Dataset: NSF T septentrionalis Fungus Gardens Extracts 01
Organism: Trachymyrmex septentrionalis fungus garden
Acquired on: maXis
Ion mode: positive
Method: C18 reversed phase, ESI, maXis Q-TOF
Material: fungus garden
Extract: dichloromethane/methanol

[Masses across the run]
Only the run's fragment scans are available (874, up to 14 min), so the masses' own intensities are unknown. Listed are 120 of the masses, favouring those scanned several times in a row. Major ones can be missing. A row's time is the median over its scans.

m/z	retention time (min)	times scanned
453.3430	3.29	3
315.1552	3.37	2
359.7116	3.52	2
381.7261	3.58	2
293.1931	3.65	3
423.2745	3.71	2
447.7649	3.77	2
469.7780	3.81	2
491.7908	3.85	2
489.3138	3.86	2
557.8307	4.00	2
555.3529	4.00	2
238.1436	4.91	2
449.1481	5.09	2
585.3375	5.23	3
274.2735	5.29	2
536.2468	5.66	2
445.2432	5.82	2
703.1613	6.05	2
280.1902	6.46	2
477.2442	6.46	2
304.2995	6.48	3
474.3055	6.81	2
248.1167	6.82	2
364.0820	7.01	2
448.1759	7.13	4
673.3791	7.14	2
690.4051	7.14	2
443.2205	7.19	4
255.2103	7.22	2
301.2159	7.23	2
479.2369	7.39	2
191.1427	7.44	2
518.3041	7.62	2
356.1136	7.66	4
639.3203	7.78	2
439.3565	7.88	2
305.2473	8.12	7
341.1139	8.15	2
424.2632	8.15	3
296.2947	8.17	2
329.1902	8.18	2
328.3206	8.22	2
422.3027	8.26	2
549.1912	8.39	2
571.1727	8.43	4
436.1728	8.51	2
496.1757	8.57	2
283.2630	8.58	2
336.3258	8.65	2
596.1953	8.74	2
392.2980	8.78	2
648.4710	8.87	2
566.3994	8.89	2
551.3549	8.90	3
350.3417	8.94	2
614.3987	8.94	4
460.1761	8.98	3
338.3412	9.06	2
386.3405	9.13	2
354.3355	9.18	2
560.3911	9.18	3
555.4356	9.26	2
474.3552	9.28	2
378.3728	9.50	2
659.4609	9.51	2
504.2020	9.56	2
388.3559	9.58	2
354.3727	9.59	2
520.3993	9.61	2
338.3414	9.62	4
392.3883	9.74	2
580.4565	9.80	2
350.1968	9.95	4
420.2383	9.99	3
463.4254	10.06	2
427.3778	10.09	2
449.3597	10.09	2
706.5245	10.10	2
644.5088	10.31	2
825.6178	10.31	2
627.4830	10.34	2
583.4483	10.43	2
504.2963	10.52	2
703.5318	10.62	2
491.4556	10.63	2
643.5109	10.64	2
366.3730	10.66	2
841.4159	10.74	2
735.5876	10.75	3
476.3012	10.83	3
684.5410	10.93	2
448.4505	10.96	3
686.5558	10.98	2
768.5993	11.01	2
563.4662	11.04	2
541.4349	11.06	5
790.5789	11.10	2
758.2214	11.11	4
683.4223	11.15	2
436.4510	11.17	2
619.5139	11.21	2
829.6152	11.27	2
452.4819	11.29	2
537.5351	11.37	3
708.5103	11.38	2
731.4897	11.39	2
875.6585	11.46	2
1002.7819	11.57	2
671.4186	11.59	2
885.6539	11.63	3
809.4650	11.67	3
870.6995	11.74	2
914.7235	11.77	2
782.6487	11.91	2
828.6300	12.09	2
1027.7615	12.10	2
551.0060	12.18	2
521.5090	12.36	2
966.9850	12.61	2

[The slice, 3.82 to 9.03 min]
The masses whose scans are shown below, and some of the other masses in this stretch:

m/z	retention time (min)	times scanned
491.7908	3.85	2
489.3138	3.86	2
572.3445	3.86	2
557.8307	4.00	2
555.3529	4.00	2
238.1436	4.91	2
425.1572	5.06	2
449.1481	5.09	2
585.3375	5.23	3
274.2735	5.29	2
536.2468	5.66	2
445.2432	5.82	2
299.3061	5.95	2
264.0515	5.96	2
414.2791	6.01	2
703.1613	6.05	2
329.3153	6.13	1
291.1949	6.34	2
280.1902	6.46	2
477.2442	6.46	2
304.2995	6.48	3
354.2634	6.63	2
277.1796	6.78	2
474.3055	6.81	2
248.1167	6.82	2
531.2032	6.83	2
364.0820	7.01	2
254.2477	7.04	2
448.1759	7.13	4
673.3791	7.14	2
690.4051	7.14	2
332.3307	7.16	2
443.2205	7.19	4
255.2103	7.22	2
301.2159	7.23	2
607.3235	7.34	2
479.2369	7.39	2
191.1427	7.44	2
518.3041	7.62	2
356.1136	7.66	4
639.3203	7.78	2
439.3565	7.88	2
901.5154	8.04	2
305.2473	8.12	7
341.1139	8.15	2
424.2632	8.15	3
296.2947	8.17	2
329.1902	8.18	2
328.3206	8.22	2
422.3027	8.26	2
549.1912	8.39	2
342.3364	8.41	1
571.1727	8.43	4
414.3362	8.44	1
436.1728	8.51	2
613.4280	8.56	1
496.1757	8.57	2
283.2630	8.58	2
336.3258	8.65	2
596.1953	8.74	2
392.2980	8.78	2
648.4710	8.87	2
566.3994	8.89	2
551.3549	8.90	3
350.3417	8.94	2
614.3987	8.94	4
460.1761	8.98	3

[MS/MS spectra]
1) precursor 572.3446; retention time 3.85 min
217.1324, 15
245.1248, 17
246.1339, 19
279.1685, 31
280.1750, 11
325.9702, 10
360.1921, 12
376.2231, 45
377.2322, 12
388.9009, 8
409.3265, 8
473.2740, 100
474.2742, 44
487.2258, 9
Best ion formula, uncertain: C30H46N5O6+. Confidence 0.57.
Possible structures for C30H45N5O6 [M+H]+ (probability): CC(C)CC(NC(=O)C(Cc1ccccc1)NC(=O)C1CCCN1C(=O)C1CCCN1C(=O)C(N)C(C)C)C(=O)O, p=15%; CCOCc1nc2c[n+]([O-])c3cc(OCCCCCCOC(=O)NC(C)(C)C)ccc3c2n1CC(C)(C)NC(C)=O, p=6%; something else, p=79%
Peak formulas, by exact mass: 217.1324: C13H17N2O+; 245.1248: C9H17N4O4+; 280.1750: C12H26NO6+; 360.1921: C19H26N3O4+; 376.2231: C20H30N3O4+; 473.2740: C25H37N4O5+; 474.2742: C29H36N3O3+

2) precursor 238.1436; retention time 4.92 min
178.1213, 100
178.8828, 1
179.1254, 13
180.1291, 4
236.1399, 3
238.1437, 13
The ion is C13H20NO3+. This scan alone may not settle the call.

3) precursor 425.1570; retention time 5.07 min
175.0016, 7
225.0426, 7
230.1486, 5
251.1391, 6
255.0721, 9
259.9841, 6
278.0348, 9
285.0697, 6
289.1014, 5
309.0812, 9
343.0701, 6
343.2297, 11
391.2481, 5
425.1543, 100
Best ion formula, uncertain: C22H26NaO7+. This scan alone may not settle the call.

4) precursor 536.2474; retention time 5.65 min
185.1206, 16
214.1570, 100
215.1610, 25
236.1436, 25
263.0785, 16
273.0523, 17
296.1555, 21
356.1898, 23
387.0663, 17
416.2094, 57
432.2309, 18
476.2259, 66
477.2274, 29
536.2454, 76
Best ion formula, uncertain: C25H39NNaO10+. This scan alone may not settle the call.

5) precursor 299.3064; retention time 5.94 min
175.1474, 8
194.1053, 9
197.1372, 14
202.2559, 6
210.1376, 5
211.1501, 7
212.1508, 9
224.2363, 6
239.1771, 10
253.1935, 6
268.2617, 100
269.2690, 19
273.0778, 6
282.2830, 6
The ion is C18H39N2O+. This scan alone may not settle the call.

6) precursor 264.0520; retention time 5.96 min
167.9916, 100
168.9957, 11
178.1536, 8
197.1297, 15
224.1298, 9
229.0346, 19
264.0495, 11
Best ion formula, uncertain: C13H14NOS2+. This scan alone may not settle the call.

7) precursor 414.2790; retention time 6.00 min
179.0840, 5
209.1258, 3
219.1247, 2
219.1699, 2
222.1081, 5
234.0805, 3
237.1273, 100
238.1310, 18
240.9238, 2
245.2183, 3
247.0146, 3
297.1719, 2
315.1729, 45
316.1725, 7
Formula candidates: C29H36NO+, score 0.17.

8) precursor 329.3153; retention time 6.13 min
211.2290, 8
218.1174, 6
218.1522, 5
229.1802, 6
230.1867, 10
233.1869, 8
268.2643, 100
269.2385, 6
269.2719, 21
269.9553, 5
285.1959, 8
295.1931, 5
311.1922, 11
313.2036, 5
The ion is C19H41N2O2+. Confidence 0.98.
Possible structures for C19H40N2O2 [M+H]+ (probability): N,N-dimethyl-3-(tetradecanoylamino)propan-1-amine oxide, CCCCCCCCCCCCCC(=O)NCCC[N+](C)(C)[O-], p=31%; something else, p=69%
Peak formulas, by exact mass: 268.2643: C17H34NO+

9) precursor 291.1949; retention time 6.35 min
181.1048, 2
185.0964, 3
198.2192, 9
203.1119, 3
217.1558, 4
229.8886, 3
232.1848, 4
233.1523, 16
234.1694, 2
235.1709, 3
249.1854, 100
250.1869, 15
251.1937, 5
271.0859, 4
The ion is C18H27O3+. This scan alone may not settle the call. Confidence 0.96.
Possible structures for C18H26O3 [M+H]+ (probability): Inocoterone acetate, CCC1=C2CCC3(C)C(OC(C)=O)CCC3C2CCC1=O, p=11%; something else, p=89%
Peak formulas, by exact mass: 233.1523: C15H21O2+; 249.1854: C16H25O2+

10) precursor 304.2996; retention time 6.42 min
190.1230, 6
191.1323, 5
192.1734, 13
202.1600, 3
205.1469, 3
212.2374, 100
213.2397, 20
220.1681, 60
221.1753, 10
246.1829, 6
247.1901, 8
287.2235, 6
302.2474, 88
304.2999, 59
[M]+ of C21H38N; probably Benzododecinium, CCCCCCCCCCCC[N+](C)(C)Cc1ccccc1 or a near isomer.

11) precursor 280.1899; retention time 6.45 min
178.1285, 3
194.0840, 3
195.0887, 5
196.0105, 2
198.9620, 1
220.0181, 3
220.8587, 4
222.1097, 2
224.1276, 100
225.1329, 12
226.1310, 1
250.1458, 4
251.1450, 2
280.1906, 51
Likely formula C16H25NO3 ([M+H]+, ion C16H26NO3+). This scan alone may not settle the call. Confidence 0.72.
Peak formulas, by exact mass: 224.1276: C12H18NO3+; 280.1906: C16H26NO3+ (precursor)

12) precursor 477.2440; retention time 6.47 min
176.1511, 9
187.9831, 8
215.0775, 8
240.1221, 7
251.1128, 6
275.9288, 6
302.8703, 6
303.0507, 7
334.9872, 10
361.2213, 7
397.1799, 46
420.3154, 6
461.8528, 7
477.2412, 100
Formula candidates: C21H37N2O10+, score 0.12.

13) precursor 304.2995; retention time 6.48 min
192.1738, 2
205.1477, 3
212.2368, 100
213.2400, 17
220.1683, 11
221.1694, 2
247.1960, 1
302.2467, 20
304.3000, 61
The ion is C21H38N+. Confidence 0.94. Likely class: Benzene and substituted derivatives. This scan alone may not settle the call.
Peak formulas, by exact mass: 212.2368: C14H30N+; 304.3000: C21H38N+ (precursor)

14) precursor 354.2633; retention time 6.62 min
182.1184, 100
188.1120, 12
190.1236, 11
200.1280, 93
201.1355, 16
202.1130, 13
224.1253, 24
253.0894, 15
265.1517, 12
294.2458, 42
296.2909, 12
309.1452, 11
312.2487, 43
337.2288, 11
Best ion formula, uncertain: C20H36NO4+. This scan alone may not settle the call.

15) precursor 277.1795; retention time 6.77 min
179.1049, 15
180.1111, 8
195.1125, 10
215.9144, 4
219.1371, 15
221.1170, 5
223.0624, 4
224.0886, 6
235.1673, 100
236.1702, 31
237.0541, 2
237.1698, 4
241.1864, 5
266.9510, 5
The ion is C17H25O3+. This scan alone may not settle the call.

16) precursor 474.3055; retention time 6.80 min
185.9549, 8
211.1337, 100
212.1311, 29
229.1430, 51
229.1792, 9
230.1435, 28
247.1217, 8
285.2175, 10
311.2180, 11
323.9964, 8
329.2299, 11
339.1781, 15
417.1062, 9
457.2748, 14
The ion is C24H44NO8+. This scan alone may not settle the call.

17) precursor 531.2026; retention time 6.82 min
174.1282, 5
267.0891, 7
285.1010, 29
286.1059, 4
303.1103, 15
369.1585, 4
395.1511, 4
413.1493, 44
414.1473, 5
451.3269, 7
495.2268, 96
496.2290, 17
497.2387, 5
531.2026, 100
Neutral losses: HCl to 495.2268.

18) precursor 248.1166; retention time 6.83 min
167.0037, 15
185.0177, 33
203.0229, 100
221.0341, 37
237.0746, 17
Best ion formula, uncertain: C10H19ClN3O2+. This scan alone may not settle the call. Much of the strong signal is not assigned to this ion.

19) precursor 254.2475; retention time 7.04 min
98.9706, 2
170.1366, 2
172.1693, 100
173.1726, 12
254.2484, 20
The ion is C16H32NO+. Confidence 0.98.
Peak formulas, by exact mass: 172.1693: C10H22NO+; 254.2484: C16H32NO+ (precursor)

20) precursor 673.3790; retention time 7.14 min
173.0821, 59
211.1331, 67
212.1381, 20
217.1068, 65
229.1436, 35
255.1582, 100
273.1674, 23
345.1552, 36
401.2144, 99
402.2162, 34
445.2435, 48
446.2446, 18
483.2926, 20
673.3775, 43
The ion is C34H57O13+. Another ion of the same compound would help confirm this. Confidence 0.95.
Peak formulas, by exact mass: 211.1331: C12H19O3+; 217.1068: C10H17O5+; 229.1436: C12H21O4+; 255.1582: C14H23O4+; 345.1552: C16H25O8+; 445.2435: C22H37O9+; 483.2926: C26H43O8+; 673.3775: C34H57O13+ (precursor)

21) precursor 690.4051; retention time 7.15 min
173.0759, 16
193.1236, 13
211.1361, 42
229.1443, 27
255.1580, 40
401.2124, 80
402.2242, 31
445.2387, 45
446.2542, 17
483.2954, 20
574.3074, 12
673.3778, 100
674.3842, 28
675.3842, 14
The ion is C34H60NO13+. Confidence 0.97.
Peak formulas, by exact mass: 211.1361: C15H17N+•; 229.1443: C12H21O4+; 255.1580: C14H23O4+; 402.2242: C20H34O8+•; 483.2954: C26H43O8+; 673.3778: C34H57O13+; 674.3842: C34H58O13+•

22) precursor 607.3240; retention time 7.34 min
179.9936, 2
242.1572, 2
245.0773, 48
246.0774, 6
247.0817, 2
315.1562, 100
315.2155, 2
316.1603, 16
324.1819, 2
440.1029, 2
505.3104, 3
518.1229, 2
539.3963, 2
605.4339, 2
The ion is C34H48NaO8+. Confidence 0.97. Likely class: Benzene and substituted derivatives.
Peak formulas, by exact mass: 245.0773: C12H14NaO4+; 315.1562: C17H24NaO4+

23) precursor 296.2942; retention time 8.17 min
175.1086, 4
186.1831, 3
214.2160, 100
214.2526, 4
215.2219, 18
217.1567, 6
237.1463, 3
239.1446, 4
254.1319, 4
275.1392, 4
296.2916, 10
The ion is C19H38NO+. Confidence 0.95.
Peak formulas, by exact mass: 214.2160: C13H28NO+; 296.2916: C19H38NO+ (precursor)

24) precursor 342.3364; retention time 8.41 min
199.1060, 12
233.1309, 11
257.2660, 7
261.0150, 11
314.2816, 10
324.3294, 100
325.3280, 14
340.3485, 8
Best ion formula, uncertain: C21H44NO2+.

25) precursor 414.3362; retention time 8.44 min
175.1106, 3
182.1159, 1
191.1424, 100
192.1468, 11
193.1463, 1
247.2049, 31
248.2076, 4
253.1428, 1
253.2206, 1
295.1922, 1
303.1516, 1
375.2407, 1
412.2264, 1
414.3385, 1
Likely formula C27H40O2 ([M+NH4]+, ion C27H44NO2+). Confidence 0.96. Likely class: Benzene and substituted derivatives.
Peak formulas, by exact mass: 191.1424: C13H19O+; 247.2049: C17H27O+; 414.3385: C27H44NO2+ (precursor)

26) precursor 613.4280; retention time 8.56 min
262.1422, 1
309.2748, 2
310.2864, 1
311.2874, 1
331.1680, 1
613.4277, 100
Likely formula C32H62O9 ([M+Na]+, ion C32H62NaO9+). Another ion of the same compound would help confirm this. Confidence 0.89.
Peak formulas, by exact mass: 309.2748: C18H38NaO2+; 613.4277: C32H62NaO9+ (precursor)

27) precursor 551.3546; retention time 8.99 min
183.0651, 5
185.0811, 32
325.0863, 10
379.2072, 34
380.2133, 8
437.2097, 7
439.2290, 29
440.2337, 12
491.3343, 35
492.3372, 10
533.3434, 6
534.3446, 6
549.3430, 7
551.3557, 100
Likely formula C29H52O8 ([M+Na]+, ion C29H52NaO8+). Confidence 0.94.
Peak formulas, by exact mass: 183.0651: C9H11O4+; 185.0811: C9H13O4+; 379.2072: C19H32NaO6+; 439.2290: C21H36NaO8+; 491.3343: C27H48NaO6+; 533.3434: C29H50NaO7+; 551.3557: C29H52NaO8+ (precursor)

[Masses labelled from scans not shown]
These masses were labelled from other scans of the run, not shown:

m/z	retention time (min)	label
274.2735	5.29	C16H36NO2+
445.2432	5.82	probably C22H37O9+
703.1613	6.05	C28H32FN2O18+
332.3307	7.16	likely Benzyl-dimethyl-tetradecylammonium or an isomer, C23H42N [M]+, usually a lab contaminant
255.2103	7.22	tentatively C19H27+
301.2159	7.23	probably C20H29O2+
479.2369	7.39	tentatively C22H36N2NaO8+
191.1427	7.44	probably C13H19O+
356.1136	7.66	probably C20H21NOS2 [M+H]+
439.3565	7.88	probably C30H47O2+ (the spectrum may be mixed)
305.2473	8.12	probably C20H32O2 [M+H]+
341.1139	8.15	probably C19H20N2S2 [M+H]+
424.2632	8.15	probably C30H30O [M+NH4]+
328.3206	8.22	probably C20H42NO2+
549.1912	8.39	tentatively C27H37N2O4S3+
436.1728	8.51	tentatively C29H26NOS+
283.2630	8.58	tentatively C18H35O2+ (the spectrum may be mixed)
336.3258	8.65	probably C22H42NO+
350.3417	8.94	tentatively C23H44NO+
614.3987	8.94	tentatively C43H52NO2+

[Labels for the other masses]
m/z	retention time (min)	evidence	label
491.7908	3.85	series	likely an ethoxylated polymer, one of a series with steps of C2H4O
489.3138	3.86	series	likely an ethoxylated polymer, one of a series with steps of C2H4O
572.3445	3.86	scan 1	tentatively C30H46N5O6+
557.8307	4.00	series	likely an ethoxylated polymer, one of a series with steps of C2H4O
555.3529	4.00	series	likely an ethoxylated polymer, one of a series with steps of C2H4O
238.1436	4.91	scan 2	probably C13H20NO3+
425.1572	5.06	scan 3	tentatively C22H26NaO7+
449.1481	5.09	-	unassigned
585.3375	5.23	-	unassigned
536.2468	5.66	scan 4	tentatively C25H39NNaO10+
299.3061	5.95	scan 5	probably C18H39N2O+
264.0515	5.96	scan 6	tentatively C13H14NOS2+
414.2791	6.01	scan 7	unassigned
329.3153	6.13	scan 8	C19H41N2O2+
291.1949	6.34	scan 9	probably C18H27O3+
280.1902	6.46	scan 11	probably C16H25NO3 [M+H]+
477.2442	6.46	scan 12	unassigned
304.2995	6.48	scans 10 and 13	likely Benzododecinium or an isomer, C21H38N [M]+, usually a lab contaminant
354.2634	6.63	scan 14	tentatively C20H36NO4+
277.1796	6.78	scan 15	probably C17H25O3+
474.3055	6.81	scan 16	probably C24H44NO8+
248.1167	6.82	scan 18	tentatively C10H19ClN3O2+ (the spectrum may be mixed)
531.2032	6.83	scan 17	unassigned
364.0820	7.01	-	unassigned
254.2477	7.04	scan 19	C16H32NO+
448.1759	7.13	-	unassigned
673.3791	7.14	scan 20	probably C34H57O13+
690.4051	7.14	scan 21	C34H60NO13+
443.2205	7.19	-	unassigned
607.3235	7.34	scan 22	C34H48NaO8+
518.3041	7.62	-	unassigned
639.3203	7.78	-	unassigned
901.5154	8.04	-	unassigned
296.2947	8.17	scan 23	C19H38NO+
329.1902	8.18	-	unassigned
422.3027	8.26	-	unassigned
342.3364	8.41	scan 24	tentatively C21H44NO2+
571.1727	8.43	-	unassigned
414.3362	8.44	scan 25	probably C27H40O2 [M+NH4]+
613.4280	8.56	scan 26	probably C32H62O9 [M+Na]+
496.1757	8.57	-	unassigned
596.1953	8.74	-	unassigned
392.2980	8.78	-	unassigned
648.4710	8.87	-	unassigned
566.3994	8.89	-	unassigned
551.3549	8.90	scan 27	probably C29H52O8 [M+Na]+
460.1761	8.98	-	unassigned